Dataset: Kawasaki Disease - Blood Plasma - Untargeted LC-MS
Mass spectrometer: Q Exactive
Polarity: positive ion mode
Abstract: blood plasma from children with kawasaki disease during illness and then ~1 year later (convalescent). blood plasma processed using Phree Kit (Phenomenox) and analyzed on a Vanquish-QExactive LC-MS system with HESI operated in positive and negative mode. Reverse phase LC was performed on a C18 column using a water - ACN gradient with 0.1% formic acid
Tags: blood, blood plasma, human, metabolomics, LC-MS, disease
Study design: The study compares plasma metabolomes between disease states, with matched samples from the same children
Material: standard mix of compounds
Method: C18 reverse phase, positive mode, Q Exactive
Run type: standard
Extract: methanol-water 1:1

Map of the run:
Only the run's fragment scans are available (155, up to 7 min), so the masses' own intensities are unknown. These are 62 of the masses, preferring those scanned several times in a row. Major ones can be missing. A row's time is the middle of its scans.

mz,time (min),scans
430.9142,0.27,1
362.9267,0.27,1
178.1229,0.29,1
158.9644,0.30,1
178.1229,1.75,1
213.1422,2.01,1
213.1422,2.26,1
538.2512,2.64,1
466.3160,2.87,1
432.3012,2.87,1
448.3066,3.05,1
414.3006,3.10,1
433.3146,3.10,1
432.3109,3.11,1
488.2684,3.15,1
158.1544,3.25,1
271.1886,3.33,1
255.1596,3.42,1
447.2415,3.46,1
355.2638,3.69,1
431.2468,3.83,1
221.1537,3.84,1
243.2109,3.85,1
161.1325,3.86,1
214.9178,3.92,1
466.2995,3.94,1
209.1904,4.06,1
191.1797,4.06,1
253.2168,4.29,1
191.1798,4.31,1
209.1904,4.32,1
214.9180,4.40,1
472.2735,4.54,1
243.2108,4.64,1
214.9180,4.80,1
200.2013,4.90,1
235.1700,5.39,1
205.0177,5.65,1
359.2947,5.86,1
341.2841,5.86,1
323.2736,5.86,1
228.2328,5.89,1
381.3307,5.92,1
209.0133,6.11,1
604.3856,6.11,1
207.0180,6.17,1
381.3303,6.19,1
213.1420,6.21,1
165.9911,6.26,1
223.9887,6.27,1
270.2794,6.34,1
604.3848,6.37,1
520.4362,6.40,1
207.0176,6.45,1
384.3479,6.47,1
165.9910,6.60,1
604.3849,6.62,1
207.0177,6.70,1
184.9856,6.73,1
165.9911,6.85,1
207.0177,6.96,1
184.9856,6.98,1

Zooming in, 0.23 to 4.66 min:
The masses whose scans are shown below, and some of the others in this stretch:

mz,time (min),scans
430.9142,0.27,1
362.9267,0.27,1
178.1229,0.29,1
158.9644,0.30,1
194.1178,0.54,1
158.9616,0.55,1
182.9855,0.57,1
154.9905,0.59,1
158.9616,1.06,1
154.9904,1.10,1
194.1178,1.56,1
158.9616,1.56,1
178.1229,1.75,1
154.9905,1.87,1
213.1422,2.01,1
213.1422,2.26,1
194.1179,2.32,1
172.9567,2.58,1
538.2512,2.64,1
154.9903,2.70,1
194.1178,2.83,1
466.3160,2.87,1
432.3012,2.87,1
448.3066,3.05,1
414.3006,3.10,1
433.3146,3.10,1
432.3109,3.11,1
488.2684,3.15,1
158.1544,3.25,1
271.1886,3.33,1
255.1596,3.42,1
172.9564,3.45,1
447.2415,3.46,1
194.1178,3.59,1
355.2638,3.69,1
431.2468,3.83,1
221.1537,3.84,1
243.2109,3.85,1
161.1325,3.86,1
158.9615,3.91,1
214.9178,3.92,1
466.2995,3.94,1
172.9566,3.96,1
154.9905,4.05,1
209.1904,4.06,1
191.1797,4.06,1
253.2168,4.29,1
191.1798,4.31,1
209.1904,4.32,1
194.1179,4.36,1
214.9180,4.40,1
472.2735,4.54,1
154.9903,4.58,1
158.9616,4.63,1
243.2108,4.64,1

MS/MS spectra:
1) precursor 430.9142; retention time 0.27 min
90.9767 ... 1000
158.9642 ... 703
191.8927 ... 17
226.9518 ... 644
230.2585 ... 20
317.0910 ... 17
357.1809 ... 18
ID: Likely salt cluster ion. Confidence 0.84.

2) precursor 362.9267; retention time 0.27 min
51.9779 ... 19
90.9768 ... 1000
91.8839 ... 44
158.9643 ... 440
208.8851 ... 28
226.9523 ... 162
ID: Likely salt cluster ion. Confidence 0.80.

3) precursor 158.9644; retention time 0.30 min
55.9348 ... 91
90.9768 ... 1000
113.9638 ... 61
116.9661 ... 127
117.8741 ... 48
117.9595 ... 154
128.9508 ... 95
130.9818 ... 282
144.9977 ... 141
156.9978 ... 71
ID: Likely salt cluster ion. Confidence 0.80.

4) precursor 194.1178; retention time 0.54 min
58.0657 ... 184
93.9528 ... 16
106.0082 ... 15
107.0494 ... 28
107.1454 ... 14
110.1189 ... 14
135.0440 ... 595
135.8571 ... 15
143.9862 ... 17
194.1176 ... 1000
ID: Tentatively (4-carboxyphenyl)methyl-trimethylazanium, C[N+](C)(C)Cc1ccc(C(=O)O)cc1 (C11H16NO2, [M]+). Confidence 0.58.
Chance of each structure for C11H16NO2 [M]+: 0.58 (4-carboxyphenyl)methyl-trimethylazanium, C[N+](C)(C)Cc1ccc(C(=O)O)cc1; 0.06 (3-carboxyphenyl)methyl-trimethylazanium, C[N+](C)(C)Cc1cccc(C(=O)O)c1; 0.36 other
Peak assignments: 194.1176: C11H16NO2+ (precursor); 135.0440: C8H7O2+ (C3H9N lost); 107.0494: C7H7O+ (C4H9NO lost); 58.0657: C3H8N+

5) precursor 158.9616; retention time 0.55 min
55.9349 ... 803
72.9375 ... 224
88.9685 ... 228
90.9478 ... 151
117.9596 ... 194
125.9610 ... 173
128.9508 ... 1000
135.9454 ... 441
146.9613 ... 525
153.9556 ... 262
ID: Likely salt cluster ion. Confidence 0.80.

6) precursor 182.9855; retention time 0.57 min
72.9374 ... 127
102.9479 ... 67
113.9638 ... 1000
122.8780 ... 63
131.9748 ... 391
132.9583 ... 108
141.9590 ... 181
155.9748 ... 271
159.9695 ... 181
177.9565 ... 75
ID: Likely inorganic or metal-containing ion. Confidence 0.80.

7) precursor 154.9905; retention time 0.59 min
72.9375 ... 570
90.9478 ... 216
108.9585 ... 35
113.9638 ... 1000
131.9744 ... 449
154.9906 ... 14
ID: Likely inorganic or metal-containing ion. Confidence 0.80.

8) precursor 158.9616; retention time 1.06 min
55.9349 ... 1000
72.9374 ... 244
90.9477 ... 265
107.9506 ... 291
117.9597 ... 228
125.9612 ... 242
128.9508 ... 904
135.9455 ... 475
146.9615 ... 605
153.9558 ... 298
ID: Likely salt cluster ion. Confidence 0.80.

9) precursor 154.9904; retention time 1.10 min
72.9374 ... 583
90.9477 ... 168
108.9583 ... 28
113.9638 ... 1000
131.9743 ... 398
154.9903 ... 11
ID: Likely inorganic or metal-containing ion. Confidence 0.80.

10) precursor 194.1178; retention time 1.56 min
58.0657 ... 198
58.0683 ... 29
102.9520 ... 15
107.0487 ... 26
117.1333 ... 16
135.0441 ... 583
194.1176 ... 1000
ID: Tentatively (4-carboxyphenyl)methyl-trimethylazanium, C[N+](C)(C)Cc1ccc(C(=O)O)cc1 (C11H16NO2, [M]+). Confidence 0.58.
Chance of each structure for C11H16NO2 [M]+: 0.58 (4-carboxyphenyl)methyl-trimethylazanium, C[N+](C)(C)Cc1ccc(C(=O)O)cc1; 0.06 (3-carboxyphenyl)methyl-trimethylazanium, C[N+](C)(C)Cc1cccc(C(=O)O)c1; 0.36 other
Peak assignments: 194.1176: C11H16NO2+ (precursor); 135.0441: C8H7O2+ (C3H9N lost); 107.0487: C7H7O+ (C4H9NO lost); 58.0657: C3H8N+

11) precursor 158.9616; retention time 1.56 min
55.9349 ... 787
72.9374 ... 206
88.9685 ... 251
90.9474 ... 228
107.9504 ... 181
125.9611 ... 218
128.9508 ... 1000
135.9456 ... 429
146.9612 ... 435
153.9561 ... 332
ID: Likely salt cluster ion. Confidence 0.80.

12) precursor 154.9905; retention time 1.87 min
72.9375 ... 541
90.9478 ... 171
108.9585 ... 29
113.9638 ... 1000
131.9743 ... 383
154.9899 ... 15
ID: Likely inorganic or metal-containing ion. Confidence 0.80.

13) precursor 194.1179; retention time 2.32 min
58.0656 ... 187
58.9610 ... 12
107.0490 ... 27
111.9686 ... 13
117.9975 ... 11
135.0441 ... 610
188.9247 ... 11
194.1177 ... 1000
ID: Tentatively (4-carboxyphenyl)methyl-trimethylazanium, C[N+](C)(C)Cc1ccc(C(=O)O)cc1 (C11H16NO2, [M]+). Confidence 0.58.
Chance of each structure for C11H16NO2 [M]+: 0.58 (4-carboxyphenyl)methyl-trimethylazanium, C[N+](C)(C)Cc1ccc(C(=O)O)cc1; 0.06 (3-carboxyphenyl)methyl-trimethylazanium, C[N+](C)(C)Cc1cccc(C(=O)O)c1; 0.36 other
Peak assignments: 194.1177: C11H16NO2+ (precursor); 135.0441: C8H7O2+ (C3H9N lost); 107.0490: C7H7O+ (C4H9NO lost); 58.0656: C3H8N+

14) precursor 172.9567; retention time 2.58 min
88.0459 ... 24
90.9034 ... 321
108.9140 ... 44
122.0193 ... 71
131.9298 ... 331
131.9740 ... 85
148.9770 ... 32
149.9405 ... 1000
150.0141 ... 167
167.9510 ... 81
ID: Likely inorganic or metal-containing ion. Confidence 0.80.

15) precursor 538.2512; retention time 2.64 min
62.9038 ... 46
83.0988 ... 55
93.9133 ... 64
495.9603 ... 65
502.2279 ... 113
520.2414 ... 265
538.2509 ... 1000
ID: Best ion formula, uncertain: C30H34F2N3O4+. This scan alone may not settle the call. Confidence 0.77.
Chance of each structure for C30H33F2N3O4 [M+H]+: 0.12 Cc1cccc(C(F)F)c1Oc1ccc(C(C)(C)O)cc1-c1cn(C)c(=O)c2[nH]c(C(=O)NC(C)(C)C)cc12; 0.04 CC(C)(O)c1ccc(CN2CCC(c3ccc4ncc(C5CCC(=O)NC5=O)cc4c3F)C(C)(O)C2)cc1F; 0.03 Cc1cc(F)cc(C)c1Oc1ccc(C(C)(O)CF)cc1-c1cn(C)c(=O)c2[nH]c(C(=O)NC(C)(C)C)cc12; 0.81 other
Peak assignments: 538.2509: C30H34F2N3O4+ (precursor); 520.2414: C30H32F2N3O3+ (H2O lost); 502.2279: C30H30F2N3O2+ (2 H2O lost)

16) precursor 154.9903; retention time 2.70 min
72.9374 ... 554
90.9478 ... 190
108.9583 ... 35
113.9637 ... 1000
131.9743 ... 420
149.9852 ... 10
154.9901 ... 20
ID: Likely inorganic or metal-containing ion. Confidence 0.80.

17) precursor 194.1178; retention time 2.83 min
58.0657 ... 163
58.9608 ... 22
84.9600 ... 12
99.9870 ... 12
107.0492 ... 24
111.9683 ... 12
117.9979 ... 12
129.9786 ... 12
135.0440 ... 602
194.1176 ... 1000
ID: Tentatively (4-carboxyphenyl)methyl-trimethylazanium, C[N+](C)(C)Cc1ccc(C(=O)O)cc1 (C11H16NO2, [M]+). Confidence 0.58.
Chance of each structure for C11H16NO2 [M]+: 0.58 (4-carboxyphenyl)methyl-trimethylazanium, C[N+](C)(C)Cc1ccc(C(=O)O)cc1; 0.06 (3-carboxyphenyl)methyl-trimethylazanium, C[N+](C)(C)Cc1cccc(C(=O)O)c1; 0.36 other
Peak assignments: 194.1176: C11H16NO2+ (precursor); 135.0440: C8H7O2+ (C3H9N lost); 58.0657: C3H8N+

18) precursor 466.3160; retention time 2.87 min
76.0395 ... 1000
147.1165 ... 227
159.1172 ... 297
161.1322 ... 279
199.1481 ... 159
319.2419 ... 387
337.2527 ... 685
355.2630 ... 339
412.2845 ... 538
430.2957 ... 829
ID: Tentatively glycohyocholic acid, CC(CCC(=O)NCC(=O)O)C1CCC2C3C(O)C(O)C4CC(O)CCC4(C)C3CCC12C (C26H43NO6, [M+H]+). Confidence 0.69. Class: Steroids and steroid derivatives.
Chance of each structure for C26H43NO6 [M+H]+: 0.69 glycohyocholic acid, CC(CCC(=O)NCC(=O)O)C1CCC2C3C(O)C(O)C4CC(O)CCC4(C)C3CCC12C; 0.31 other
Peak assignments: 430.2957: C26H40NO4+ (2 H2O lost); 412.2845: C26H38NO3+ (3 H2O lost); 355.2630: C24H35O2+; 337.2527: C24H33O+; 319.2419: C24H31+; 199.1481: C15H19+; 161.1322: C12H17+; 159.1172: C12H15+; 147.1165: C11H15+; 76.0395: C2H6NO2+

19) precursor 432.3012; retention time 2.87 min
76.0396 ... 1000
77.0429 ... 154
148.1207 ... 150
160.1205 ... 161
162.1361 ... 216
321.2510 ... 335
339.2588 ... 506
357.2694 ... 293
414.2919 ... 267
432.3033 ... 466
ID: Best ion formula, uncertain: C26H40NO4+. The selected precursor is its M+2 isotope peak.

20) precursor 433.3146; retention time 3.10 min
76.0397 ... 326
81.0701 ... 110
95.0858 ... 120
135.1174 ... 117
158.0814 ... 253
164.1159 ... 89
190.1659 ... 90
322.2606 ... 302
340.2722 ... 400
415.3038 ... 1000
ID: Ion formula C26H42NO4+; adduct and structure open. The selected precursor is its M+1 isotope peak.

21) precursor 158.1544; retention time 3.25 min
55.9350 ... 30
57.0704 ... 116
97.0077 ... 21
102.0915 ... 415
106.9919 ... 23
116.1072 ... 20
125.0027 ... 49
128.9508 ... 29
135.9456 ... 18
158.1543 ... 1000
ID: Likely formula C9H19NO ([M+H]+, ion C9H20NO+). Confidence 0.88.
Chance of each structure for C9H19NO [M+H]+: 0.06 3-methyl-N-(2-methylpropyl)butanamide, CC(C)CNC(=O)CC(C)C; 0.06 N-(2-methylpropyl)pentanamide, CCCCC(=O)NCC(C)C; 0.05 N,N-dibutylformamide, CCCCN(C=O)CCCC; 0.83 other
Peak assignments: 158.1543: C9H20NO+ (precursor); 116.1072: C6H14NO+ (C3H6 lost); 102.0915: C5H12NO+ (C4H8 lost); 57.0704: C4H9+

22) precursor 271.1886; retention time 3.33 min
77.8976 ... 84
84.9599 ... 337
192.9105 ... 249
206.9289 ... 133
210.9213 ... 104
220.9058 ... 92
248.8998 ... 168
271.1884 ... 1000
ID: Likely inorganic or metal-containing ion. Confidence 0.80.

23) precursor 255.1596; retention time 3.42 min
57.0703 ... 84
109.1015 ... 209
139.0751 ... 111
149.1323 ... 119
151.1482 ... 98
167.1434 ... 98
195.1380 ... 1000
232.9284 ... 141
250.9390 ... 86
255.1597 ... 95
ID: Likely formula C14H22O4 ([M+H]+, ion C14H23O4+). Confidence 0.90.
Peak assignments: 255.1597: C14H23O4+ (precursor); 195.1380: C12H19O2+ (C2H4O2 lost); 167.1434: C11H19O+ (C3H4O3 lost); 151.1482: C11H19+; 149.1323: C11H17+; 139.0751: C8H11O2+; 109.1015: C8H13+; 57.0703: C4H9+

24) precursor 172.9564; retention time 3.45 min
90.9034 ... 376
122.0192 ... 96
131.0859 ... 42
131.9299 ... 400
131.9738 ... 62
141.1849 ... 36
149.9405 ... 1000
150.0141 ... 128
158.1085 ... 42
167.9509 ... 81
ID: Likely inorganic or metal-containing ion. Confidence 0.80.

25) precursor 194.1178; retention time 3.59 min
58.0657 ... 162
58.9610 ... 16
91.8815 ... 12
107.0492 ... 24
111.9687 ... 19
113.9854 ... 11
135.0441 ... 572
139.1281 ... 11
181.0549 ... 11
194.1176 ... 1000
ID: Tentatively (4-carboxyphenyl)methyl-trimethylazanium, C[N+](C)(C)Cc1ccc(C(=O)O)cc1 (C11H16NO2, [M]+). Confidence 0.58.
Chance of each structure for C11H16NO2 [M]+: 0.58 (4-carboxyphenyl)methyl-trimethylazanium, C[N+](C)(C)Cc1ccc(C(=O)O)cc1; 0.06 (3-carboxyphenyl)methyl-trimethylazanium, C[N+](C)(C)Cc1cccc(C(=O)O)c1; 0.36 other
Peak assignments: 194.1176: C11H16NO2+ (precursor); 135.0441: C8H7O2+ (C3H9N lost); 107.0492: C7H7O+ (C4H9NO lost); 58.0657: C3H8N+

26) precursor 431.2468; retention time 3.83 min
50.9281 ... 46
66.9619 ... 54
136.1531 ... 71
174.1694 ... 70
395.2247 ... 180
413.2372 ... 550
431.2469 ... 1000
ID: Neutral losses: H2O to 413.2372, 2 H2O to 395.2247. Candidate ion formulas, none certain: C25H36ClN2O2+, score 0.14. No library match.

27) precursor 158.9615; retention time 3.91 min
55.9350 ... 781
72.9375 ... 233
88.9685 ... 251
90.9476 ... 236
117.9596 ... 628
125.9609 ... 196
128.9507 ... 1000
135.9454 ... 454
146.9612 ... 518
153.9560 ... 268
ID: Likely salt cluster ion. Confidence 0.80.

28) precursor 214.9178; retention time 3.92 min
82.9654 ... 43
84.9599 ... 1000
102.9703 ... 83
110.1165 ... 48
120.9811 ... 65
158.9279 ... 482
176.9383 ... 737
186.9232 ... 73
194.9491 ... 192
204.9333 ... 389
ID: Likely inorganic or metal-containing ion. Confidence 0.80.

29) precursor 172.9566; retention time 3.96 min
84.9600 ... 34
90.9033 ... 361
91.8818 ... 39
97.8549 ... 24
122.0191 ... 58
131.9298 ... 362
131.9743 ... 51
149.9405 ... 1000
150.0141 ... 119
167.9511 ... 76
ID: Likely inorganic or metal-containing ion. Confidence 0.80.

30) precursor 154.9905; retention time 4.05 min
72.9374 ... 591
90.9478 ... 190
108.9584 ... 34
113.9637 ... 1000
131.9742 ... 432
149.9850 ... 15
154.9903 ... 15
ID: Likely inorganic or metal-containing ion. Confidence 0.80.

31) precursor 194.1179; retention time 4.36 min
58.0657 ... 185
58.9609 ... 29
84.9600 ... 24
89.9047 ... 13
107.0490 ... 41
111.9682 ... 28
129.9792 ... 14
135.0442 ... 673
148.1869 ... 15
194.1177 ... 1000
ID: Best ion formula, uncertain: C11H16NO2+. This spectrum alone may not be enough to confirm it. Confidence 0.84.
Chance of each structure for C11H16NO2 [M]+: 0.41 (4-carboxyphenyl)methyl-trimethylazanium, C[N+](C)(C)Cc1ccc(C(=O)O)cc1; 0.04 (3-carboxyphenyl)methyl-trimethylazanium, C[N+](C)(C)Cc1cccc(C(=O)O)c1; 0.55 other
Peak assignments: 194.1177: C11H16NO2+ (precursor); 135.0442: C8H7O2+ (C3H9N lost); 107.0490: C7H7O+ (C4H9NO lost); 58.0657: C3H8N+

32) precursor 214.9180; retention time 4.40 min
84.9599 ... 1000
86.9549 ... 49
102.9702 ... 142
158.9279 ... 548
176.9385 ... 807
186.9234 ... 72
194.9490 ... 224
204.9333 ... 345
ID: Likely inorganic or metal-containing ion. Confidence 0.80.

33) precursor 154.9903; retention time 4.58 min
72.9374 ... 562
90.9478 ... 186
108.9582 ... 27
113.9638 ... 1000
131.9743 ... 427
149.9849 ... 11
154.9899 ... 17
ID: Likely inorganic or metal-containing ion. Confidence 0.80.

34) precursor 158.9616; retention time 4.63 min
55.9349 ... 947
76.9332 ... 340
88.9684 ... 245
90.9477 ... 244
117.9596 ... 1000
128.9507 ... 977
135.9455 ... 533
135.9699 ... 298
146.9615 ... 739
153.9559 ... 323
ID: Likely salt cluster ion. Confidence 0.80.

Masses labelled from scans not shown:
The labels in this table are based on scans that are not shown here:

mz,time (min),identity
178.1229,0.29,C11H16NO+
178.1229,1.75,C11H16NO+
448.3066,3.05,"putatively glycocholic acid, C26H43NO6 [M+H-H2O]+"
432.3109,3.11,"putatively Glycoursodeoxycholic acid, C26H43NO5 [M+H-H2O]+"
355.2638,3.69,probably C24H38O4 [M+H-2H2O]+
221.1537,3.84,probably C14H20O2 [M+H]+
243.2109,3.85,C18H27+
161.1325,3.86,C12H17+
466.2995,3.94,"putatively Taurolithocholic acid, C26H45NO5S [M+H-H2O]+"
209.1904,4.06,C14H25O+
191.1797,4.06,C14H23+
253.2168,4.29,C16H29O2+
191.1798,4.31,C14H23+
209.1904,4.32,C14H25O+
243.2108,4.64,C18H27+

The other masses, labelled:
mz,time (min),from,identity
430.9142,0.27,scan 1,probably a salt cluster ion
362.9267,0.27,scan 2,probably a salt cluster ion
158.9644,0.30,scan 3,probably a salt cluster ion
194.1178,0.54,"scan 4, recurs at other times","tentatively (4-carboxyphenyl)methyl-trimethylazanium, C11H16NO2 [M]+, usually a lab contaminant (perhaps background, or a peak's tail)"
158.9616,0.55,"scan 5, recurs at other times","probably a salt cluster ion (perhaps background, or a peak's tail)"
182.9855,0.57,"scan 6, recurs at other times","probably an inorganic or metal-containing ion (perhaps background, or a peak's tail)"
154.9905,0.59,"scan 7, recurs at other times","probably an inorganic or metal-containing ion (perhaps background, or a peak's tail)"
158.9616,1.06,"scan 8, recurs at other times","probably a salt cluster ion (perhaps background, or a peak's tail)"
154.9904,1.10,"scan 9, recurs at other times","probably an inorganic or metal-containing ion (perhaps background, or a peak's tail)"
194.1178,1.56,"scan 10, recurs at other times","tentatively (4-carboxyphenyl)methyl-trimethylazanium, C11H16NO2 [M]+, usually a lab contaminant (perhaps background, or a peak's tail)"
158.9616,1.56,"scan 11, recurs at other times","probably a salt cluster ion (perhaps background, or a peak's tail)"
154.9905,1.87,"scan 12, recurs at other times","probably an inorganic or metal-containing ion (perhaps background, or a peak's tail)"
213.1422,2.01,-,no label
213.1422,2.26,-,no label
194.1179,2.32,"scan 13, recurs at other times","tentatively (4-carboxyphenyl)methyl-trimethylazanium, C11H16NO2 [M]+, usually a lab contaminant (perhaps background, or a peak's tail)"
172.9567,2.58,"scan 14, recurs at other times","probably an inorganic or metal-containing ion (perhaps background, or a peak's tail)"
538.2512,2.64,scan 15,tentatively C30H34F2N3O4+
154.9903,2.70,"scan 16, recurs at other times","probably an inorganic or metal-containing ion (perhaps background, or a peak's tail)"
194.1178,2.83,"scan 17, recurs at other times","tentatively (4-carboxyphenyl)methyl-trimethylazanium, C11H16NO2 [M]+, usually a lab contaminant (perhaps background, or a peak's tail)"
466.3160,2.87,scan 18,"tentatively glycohyocholic acid, C26H43NO6 [M+H]+"
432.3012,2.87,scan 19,perhaps an isotope peak of C26H40NO4+
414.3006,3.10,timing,probably [M+H-2H2O]+ of the molecule that gives 432.3109 (putatively Glycoursodeoxycholic acid)
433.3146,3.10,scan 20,perhaps an isotope peak of C26H42NO4+
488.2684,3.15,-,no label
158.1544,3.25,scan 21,probably C9H19NO [M+H]+
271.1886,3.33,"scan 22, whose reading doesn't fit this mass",no label
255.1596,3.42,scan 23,probably C14H22O4 [M+H]+
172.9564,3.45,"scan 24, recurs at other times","probably an inorganic or metal-containing ion (perhaps background, or a peak's tail)"
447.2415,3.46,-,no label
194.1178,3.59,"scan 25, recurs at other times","tentatively (4-carboxyphenyl)methyl-trimethylazanium, C11H16NO2 [M]+, usually a lab contaminant (perhaps background, or a peak's tail)"
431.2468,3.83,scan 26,no label
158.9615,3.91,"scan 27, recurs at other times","probably a salt cluster ion (perhaps background, or a peak's tail)"
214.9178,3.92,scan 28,probably an inorganic or metal-containing ion
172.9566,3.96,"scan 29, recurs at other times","probably an inorganic or metal-containing ion (perhaps background, or a peak's tail)"
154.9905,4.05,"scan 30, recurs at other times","probably an inorganic or metal-containing ion (perhaps background, or a peak's tail)"
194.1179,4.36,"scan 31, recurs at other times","tentatively C11H16NO2+ (perhaps background, or a peak's tail)"
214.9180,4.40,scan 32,probably an inorganic or metal-containing ion
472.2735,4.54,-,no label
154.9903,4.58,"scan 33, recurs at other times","probably an inorganic or metal-containing ion (perhaps background, or a peak's tail)"
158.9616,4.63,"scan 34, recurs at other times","probably a salt cluster ion (perhaps background, or a peak's tail)"

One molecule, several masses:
- At 3.11 min, 2 masses probably come from one molecule, putatively Glycoursodeoxycholic acid (C26H43NO5): 432.3109 [M+H-H2O]+ and 414.3006 [M+H-2H2O]+.